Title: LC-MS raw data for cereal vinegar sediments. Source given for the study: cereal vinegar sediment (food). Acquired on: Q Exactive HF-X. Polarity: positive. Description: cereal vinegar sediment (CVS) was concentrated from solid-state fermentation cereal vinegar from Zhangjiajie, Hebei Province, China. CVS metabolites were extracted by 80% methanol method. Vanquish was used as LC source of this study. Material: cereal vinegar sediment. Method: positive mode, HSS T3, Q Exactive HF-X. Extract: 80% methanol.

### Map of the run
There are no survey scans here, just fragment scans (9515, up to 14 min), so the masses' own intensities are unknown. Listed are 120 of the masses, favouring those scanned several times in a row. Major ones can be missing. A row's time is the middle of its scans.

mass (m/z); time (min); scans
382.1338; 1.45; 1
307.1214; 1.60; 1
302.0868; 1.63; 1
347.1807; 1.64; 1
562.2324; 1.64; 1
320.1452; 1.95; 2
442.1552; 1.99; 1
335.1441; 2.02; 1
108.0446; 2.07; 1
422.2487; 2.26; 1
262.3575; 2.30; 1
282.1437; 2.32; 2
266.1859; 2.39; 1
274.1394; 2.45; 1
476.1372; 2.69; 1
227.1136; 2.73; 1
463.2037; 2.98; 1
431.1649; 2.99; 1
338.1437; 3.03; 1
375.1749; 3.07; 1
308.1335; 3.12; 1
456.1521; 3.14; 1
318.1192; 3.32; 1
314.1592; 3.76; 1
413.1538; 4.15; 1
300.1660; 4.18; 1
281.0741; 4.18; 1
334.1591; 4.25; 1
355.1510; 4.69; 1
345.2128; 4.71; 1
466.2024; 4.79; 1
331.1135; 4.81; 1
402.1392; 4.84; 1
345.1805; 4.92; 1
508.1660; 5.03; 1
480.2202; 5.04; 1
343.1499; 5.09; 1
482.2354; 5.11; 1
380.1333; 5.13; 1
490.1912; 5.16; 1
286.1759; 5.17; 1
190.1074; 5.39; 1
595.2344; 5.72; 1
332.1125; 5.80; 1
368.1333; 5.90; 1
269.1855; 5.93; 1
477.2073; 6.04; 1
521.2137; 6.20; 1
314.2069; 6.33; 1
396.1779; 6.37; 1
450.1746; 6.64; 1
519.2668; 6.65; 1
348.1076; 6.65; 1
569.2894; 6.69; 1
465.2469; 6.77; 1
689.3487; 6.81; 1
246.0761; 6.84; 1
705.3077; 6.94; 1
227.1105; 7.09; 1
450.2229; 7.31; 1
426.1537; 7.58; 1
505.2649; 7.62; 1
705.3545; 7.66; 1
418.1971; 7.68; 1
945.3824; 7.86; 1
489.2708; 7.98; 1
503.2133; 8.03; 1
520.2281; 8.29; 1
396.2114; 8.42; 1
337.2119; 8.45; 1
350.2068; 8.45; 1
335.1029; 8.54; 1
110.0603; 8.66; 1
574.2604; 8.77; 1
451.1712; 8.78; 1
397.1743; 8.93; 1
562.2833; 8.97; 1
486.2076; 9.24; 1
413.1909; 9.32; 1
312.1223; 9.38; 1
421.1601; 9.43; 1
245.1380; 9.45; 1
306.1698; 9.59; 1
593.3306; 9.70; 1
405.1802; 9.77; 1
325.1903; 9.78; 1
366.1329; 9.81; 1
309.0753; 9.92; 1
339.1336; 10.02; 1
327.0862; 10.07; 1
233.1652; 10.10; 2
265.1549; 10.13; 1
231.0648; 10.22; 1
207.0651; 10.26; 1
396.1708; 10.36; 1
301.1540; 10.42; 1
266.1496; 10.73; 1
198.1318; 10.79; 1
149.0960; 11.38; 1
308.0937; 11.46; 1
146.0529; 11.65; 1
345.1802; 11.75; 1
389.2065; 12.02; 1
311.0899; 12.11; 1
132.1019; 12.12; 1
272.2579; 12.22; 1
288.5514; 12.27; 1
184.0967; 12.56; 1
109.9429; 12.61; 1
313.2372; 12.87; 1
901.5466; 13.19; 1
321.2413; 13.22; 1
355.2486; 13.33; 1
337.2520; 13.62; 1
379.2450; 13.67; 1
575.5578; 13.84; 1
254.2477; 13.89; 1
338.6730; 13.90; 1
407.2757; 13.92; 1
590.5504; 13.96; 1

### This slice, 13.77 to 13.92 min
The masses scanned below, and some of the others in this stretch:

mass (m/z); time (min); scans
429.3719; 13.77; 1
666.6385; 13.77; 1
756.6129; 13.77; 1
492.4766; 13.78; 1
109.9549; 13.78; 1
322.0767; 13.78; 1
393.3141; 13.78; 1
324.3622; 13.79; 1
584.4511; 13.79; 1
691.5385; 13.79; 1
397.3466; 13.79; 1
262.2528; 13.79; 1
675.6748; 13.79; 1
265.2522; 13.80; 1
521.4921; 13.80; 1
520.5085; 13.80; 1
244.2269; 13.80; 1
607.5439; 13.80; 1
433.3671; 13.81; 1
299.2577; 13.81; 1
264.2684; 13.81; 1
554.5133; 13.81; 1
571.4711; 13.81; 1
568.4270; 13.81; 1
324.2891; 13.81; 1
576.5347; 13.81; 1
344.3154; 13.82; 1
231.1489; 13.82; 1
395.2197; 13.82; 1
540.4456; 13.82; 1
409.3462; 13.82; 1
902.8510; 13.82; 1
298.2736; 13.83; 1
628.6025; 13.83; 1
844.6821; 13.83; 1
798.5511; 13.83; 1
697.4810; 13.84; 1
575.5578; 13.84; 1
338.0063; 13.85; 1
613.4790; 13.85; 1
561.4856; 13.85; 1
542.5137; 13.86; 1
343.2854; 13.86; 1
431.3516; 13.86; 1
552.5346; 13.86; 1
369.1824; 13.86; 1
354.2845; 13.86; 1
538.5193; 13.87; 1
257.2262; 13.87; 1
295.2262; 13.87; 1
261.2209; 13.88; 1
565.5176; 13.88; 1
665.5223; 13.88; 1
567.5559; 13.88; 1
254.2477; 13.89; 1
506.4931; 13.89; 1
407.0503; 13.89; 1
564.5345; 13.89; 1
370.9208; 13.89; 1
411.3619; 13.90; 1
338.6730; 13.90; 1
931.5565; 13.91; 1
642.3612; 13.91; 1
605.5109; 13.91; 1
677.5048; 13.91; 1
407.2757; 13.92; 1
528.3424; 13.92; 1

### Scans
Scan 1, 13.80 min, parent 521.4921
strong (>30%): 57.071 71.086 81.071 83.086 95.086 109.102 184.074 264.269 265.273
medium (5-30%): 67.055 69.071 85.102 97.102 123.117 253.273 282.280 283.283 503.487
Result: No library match. Formula: undetermined. By mass alone: 109.102 C8H13+, 95.086 C7H11+, 81.071 C6H9+, 71.086 C5H11+, 57.071 C4H9+.

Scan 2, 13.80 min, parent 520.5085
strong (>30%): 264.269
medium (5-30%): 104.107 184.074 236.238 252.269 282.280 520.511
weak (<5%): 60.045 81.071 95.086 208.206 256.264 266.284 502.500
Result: Ion formula C34H66NO2+; adduct and structure open. (p = 1.00) Class: Sphingolipids.

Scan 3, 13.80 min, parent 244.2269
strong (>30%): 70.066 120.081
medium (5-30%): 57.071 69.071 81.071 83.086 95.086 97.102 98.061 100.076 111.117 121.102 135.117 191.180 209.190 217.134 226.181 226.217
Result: Ion formula C14H30NO2+; adduct and structure open. (p = 1.00)

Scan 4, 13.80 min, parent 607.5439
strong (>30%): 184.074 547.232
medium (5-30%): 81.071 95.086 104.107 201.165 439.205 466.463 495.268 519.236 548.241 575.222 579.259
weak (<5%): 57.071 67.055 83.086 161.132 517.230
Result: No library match. Formula: undetermined. By mass alone: 104.107 C5H14NO+, 95.086 C7H11+, 81.071 C6H9+.

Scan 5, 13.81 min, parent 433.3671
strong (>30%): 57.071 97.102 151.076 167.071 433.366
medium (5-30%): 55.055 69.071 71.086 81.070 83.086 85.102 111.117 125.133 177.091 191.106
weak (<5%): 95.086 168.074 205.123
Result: C28H49O3+ fits the precursor's mass; [M+H]+ of C28H48O3. Structure not assigned.

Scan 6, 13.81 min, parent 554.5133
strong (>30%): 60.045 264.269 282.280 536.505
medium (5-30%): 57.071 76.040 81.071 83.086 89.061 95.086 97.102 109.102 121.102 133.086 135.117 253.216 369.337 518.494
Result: Ion C34H68NO4+, likely [M+H]+ of C34H67NO4; structure open. (p = 0.97)

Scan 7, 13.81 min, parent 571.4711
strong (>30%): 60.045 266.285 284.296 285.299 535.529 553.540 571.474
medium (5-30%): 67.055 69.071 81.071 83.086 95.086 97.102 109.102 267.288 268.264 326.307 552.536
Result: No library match. Formula: undetermined. By mass alone: 109.102 C8H13+, 95.086 C7H11+, 83.086 C6H11+, 81.071 C6H9+, 60.045 C2H6NO+.

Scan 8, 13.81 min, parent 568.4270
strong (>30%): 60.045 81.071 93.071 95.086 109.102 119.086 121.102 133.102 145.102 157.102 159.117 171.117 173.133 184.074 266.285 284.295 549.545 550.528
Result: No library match. Formula: undetermined. By mass alone: 159.117 C12H15+, 145.102 C11H13+, 133.102 C10H13+, 119.086 C9H11+, 95.086 C7H11+.

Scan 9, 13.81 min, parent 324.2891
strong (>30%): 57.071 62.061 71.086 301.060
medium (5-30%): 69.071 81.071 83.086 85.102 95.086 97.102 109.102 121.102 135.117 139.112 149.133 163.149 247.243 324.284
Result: NAE 18:2, C20H37NO2, [M+H]+; N-acylethanolamine by its class-specific fragments.

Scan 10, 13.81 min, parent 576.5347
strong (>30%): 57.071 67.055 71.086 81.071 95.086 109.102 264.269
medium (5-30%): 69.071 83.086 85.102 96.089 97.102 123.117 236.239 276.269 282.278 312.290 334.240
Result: Best ion formula, uncertain: C37H70NO3+. A better scan would help confirm this. (p = 0.64)

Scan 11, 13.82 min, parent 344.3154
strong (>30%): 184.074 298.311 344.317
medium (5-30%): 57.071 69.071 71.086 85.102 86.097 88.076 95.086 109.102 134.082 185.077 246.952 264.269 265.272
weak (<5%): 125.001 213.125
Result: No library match. Formula: undetermined. Neutral losses: CH2O2 to 298.311. By mass alone: 134.082 C5H12NO3+, 88.076 C4H10NO+, 85.102 C6H13+, 71.086 C5H11+, 57.071 C4H9+.

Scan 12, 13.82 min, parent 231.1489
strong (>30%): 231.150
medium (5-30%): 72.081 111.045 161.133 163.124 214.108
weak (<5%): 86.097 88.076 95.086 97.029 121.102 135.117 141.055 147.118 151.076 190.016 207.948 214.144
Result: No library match. Formula: undetermined. By mass alone: 163.124 C10H15N2+, 161.133 C12H17+, 121.102 C9H13+, 95.086 C7H11+, 72.081 C4H10N+.

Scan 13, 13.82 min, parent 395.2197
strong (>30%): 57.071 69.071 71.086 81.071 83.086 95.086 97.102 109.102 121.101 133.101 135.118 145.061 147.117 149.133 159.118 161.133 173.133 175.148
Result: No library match. Formula: undetermined. By mass alone: 161.133 C12H17+, 95.086 C7H11+, 83.086 C6H11+, 81.071 C6H9+, 69.071 C5H9+.

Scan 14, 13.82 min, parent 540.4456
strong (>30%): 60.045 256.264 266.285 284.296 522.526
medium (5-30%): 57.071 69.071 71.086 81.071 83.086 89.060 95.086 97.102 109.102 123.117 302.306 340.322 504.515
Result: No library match. Formula: undetermined. By mass alone: 123.117 C9H15+, 95.086 C7H11+, 81.071 C6H9+, 60.045 C2H6NO+, 57.071 C4H9+.

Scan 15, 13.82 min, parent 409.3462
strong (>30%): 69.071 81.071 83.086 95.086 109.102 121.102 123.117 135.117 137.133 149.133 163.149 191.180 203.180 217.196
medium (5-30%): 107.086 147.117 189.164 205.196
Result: Best ion formula, uncertain: C29H45O+. (p = 0.79)

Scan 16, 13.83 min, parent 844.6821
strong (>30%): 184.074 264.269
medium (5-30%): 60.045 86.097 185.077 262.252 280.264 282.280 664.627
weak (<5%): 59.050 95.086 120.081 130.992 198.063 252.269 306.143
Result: Fragments are those of a phosphatidylcholine. Mass fits PC 40:1, C48H94NO8P, as [M+H]+.

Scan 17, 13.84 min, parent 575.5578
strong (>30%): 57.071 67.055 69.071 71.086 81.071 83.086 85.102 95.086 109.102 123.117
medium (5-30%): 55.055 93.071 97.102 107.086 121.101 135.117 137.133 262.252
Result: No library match. Formula: undetermined. By mass alone: 95.086 C7H11+, 81.071 C6H9+, 71.086 C5H11+, 67.055 C5H7+, 57.071 C4H9+.

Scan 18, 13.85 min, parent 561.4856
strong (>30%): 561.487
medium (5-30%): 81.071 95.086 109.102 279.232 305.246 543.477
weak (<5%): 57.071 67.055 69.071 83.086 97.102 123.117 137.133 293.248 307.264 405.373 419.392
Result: Best ion formula, uncertain: C34H66NaO4+. This ion alone may not settle the call. (p = 0.77)

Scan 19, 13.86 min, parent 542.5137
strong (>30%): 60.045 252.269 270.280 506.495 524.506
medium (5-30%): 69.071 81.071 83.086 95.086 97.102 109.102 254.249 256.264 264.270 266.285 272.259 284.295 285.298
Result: Ion C33H68NO4+, likely [M+H]+ of C33H67NO4; structure open. (p = 0.95) Class: Sphingolipids.

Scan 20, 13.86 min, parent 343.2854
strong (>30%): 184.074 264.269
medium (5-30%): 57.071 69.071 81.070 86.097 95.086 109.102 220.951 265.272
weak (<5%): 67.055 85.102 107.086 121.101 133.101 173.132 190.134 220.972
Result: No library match. Formula: undetermined. By mass alone: 109.102 C8H13+, 95.086 C7H11+, 86.097 C5H12N+, 81.070 C6H9+, 57.071 C4H9+.

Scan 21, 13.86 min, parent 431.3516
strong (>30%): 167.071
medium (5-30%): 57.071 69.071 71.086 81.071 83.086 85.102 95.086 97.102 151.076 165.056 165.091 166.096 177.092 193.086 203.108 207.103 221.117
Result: Ion formula C28H47O3+; adduct and structure open. (p = 0.99) Class: Prenol lipids.

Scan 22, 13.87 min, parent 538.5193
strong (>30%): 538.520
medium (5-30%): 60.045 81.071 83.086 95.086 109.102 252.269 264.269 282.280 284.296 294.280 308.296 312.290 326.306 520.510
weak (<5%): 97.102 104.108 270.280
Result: The fragments point to ceramide: Cer 18:1;O2/16:0, C34H67NO3, [M+H]+.

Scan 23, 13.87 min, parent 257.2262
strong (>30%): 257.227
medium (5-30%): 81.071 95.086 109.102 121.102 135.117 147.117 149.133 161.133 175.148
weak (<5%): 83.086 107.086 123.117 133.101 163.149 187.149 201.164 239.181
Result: Ion formula C19H29+; adduct and structure open. (p = 1.00). Class: Steroids and steroid derivatives.
Chance of each structure: Androstane-3,17-diol, CC12CCC3C(CCC4CC(O)CCC43C)C1CCC2O as [M+H-2H2O]+ 0.17; CC12CCCC1C1CC=C3CC(O)CCC3(C)C1CC2 as [M+H-H2O]+ 0.09; CC12CCCC=C1CCC1C2CCC2(C)C(O)CCC12 as [M+H-H2O]+ 0.09; something else 0.65

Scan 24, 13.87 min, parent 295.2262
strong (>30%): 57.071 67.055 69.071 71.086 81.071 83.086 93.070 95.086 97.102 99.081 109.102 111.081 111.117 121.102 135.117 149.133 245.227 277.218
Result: Level 3: C18H30O3 | [M+H]+ | FA 18:3;O or isomer.

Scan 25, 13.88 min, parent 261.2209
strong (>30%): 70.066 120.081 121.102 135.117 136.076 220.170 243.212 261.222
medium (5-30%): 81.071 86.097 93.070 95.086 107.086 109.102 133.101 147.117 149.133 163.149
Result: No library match. Formula: undetermined. Neutral losses: H2O to 243.212. By mass alone: 149.133 C11H17+, 135.117 C10H15+, 121.102 C9H13+, 95.086 C7H11+, 81.071 C6H9+.

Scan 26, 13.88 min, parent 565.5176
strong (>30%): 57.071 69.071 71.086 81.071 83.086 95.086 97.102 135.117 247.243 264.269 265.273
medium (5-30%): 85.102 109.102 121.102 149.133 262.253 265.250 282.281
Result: Best ion formula, uncertain: C36H69O4+. This spectrum alone may not be enough to confirm it. (p = 0.58)

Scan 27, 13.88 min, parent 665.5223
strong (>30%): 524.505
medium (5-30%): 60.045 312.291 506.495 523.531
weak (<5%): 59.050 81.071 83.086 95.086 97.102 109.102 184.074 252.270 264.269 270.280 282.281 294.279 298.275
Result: Ion C35H74N2O7P+, likely [M+H]+ of C35H73N2O7P; structure open. (p = 0.95) Class: Organic phosphoric acids and derivatives.

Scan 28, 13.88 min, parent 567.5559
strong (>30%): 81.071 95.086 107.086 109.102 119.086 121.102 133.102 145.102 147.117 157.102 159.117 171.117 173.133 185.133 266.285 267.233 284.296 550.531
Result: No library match. Formula: undetermined. By mass alone: 159.117 C12H15+, 145.102 C11H13+, 133.102 C10H13+, 119.086 C9H11+, 81.071 C6H9+.

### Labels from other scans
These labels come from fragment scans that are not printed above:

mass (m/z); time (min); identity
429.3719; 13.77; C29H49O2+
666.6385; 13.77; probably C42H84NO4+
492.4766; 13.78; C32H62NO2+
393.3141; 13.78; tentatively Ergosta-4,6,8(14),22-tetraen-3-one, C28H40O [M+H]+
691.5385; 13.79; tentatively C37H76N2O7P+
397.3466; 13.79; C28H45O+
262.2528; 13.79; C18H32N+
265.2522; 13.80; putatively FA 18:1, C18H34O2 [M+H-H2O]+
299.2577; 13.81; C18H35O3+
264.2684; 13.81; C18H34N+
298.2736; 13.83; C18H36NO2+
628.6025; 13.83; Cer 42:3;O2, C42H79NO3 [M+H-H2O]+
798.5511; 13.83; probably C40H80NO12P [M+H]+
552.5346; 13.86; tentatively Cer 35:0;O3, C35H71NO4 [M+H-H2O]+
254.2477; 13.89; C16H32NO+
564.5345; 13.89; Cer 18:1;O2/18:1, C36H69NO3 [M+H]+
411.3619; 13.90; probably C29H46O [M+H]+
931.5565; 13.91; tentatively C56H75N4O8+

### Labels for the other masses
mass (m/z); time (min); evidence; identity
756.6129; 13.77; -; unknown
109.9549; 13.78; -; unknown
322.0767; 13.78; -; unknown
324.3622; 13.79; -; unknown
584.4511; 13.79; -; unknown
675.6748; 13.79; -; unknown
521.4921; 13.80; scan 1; unknown
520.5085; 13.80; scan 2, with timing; probably [M+H-H2O]+ of the molecule that gives 538.5193 (Cer 18:1;O2/16:0)
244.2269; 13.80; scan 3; C14H30NO2+
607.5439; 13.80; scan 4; unknown
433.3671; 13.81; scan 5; probably C28H48O3 [M+H]+
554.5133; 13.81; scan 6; probably C34H67NO4 [M+H]+
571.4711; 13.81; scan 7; unknown
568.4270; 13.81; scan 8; unknown
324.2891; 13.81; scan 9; NAE 18:2, C20H37NO2 [M+H]+
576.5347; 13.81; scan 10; tentatively C37H70NO3+
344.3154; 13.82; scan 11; unknown
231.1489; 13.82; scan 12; unknown
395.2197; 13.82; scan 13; unknown
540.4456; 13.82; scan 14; unknown
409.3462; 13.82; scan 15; tentatively C29H45O+
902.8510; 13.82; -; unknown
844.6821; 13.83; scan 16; PC 40:1, C48H94NO8P [M+H]+
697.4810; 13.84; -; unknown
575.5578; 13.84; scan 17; unknown
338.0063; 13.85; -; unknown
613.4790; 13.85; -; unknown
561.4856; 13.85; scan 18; tentatively C34H66NaO4+
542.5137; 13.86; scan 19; probably C33H67NO4 [M+H]+
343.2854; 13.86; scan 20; unknown
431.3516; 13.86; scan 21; C28H47O3+
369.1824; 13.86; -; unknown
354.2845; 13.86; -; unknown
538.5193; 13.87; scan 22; Cer 18:1;O2/16:0, C34H67NO3 [M+H]+
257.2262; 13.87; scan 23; C19H29+
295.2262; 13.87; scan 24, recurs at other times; tentatively FA 18:3;O or an isomer, C18H30O3 [M+H]+ (perhaps background, or a peak's tail)
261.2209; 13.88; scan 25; unknown
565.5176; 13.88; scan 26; tentatively C36H69O4+
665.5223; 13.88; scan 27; probably C35H73N2O7P [M+H]+
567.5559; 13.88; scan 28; unknown
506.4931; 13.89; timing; probably [M+H-2H2O]+ of the molecule that gives 542.5137 (C33H67NO4)
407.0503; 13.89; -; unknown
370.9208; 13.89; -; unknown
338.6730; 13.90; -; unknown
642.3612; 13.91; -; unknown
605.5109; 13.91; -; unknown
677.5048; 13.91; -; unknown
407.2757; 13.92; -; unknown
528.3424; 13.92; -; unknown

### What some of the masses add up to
- At 13.86 min, 2 masses probably come from one molecule, C33H67NO4: 542.5137 [M+H]+ and 506.4931 [M+H-2H2O]+.
- At 13.87 min, 2 masses probably come from one molecule, Cer 18:1;O2/16:0 (C34H67NO3): 538.5193 [M+H]+ and 520.5085 [M+H-H2O]+.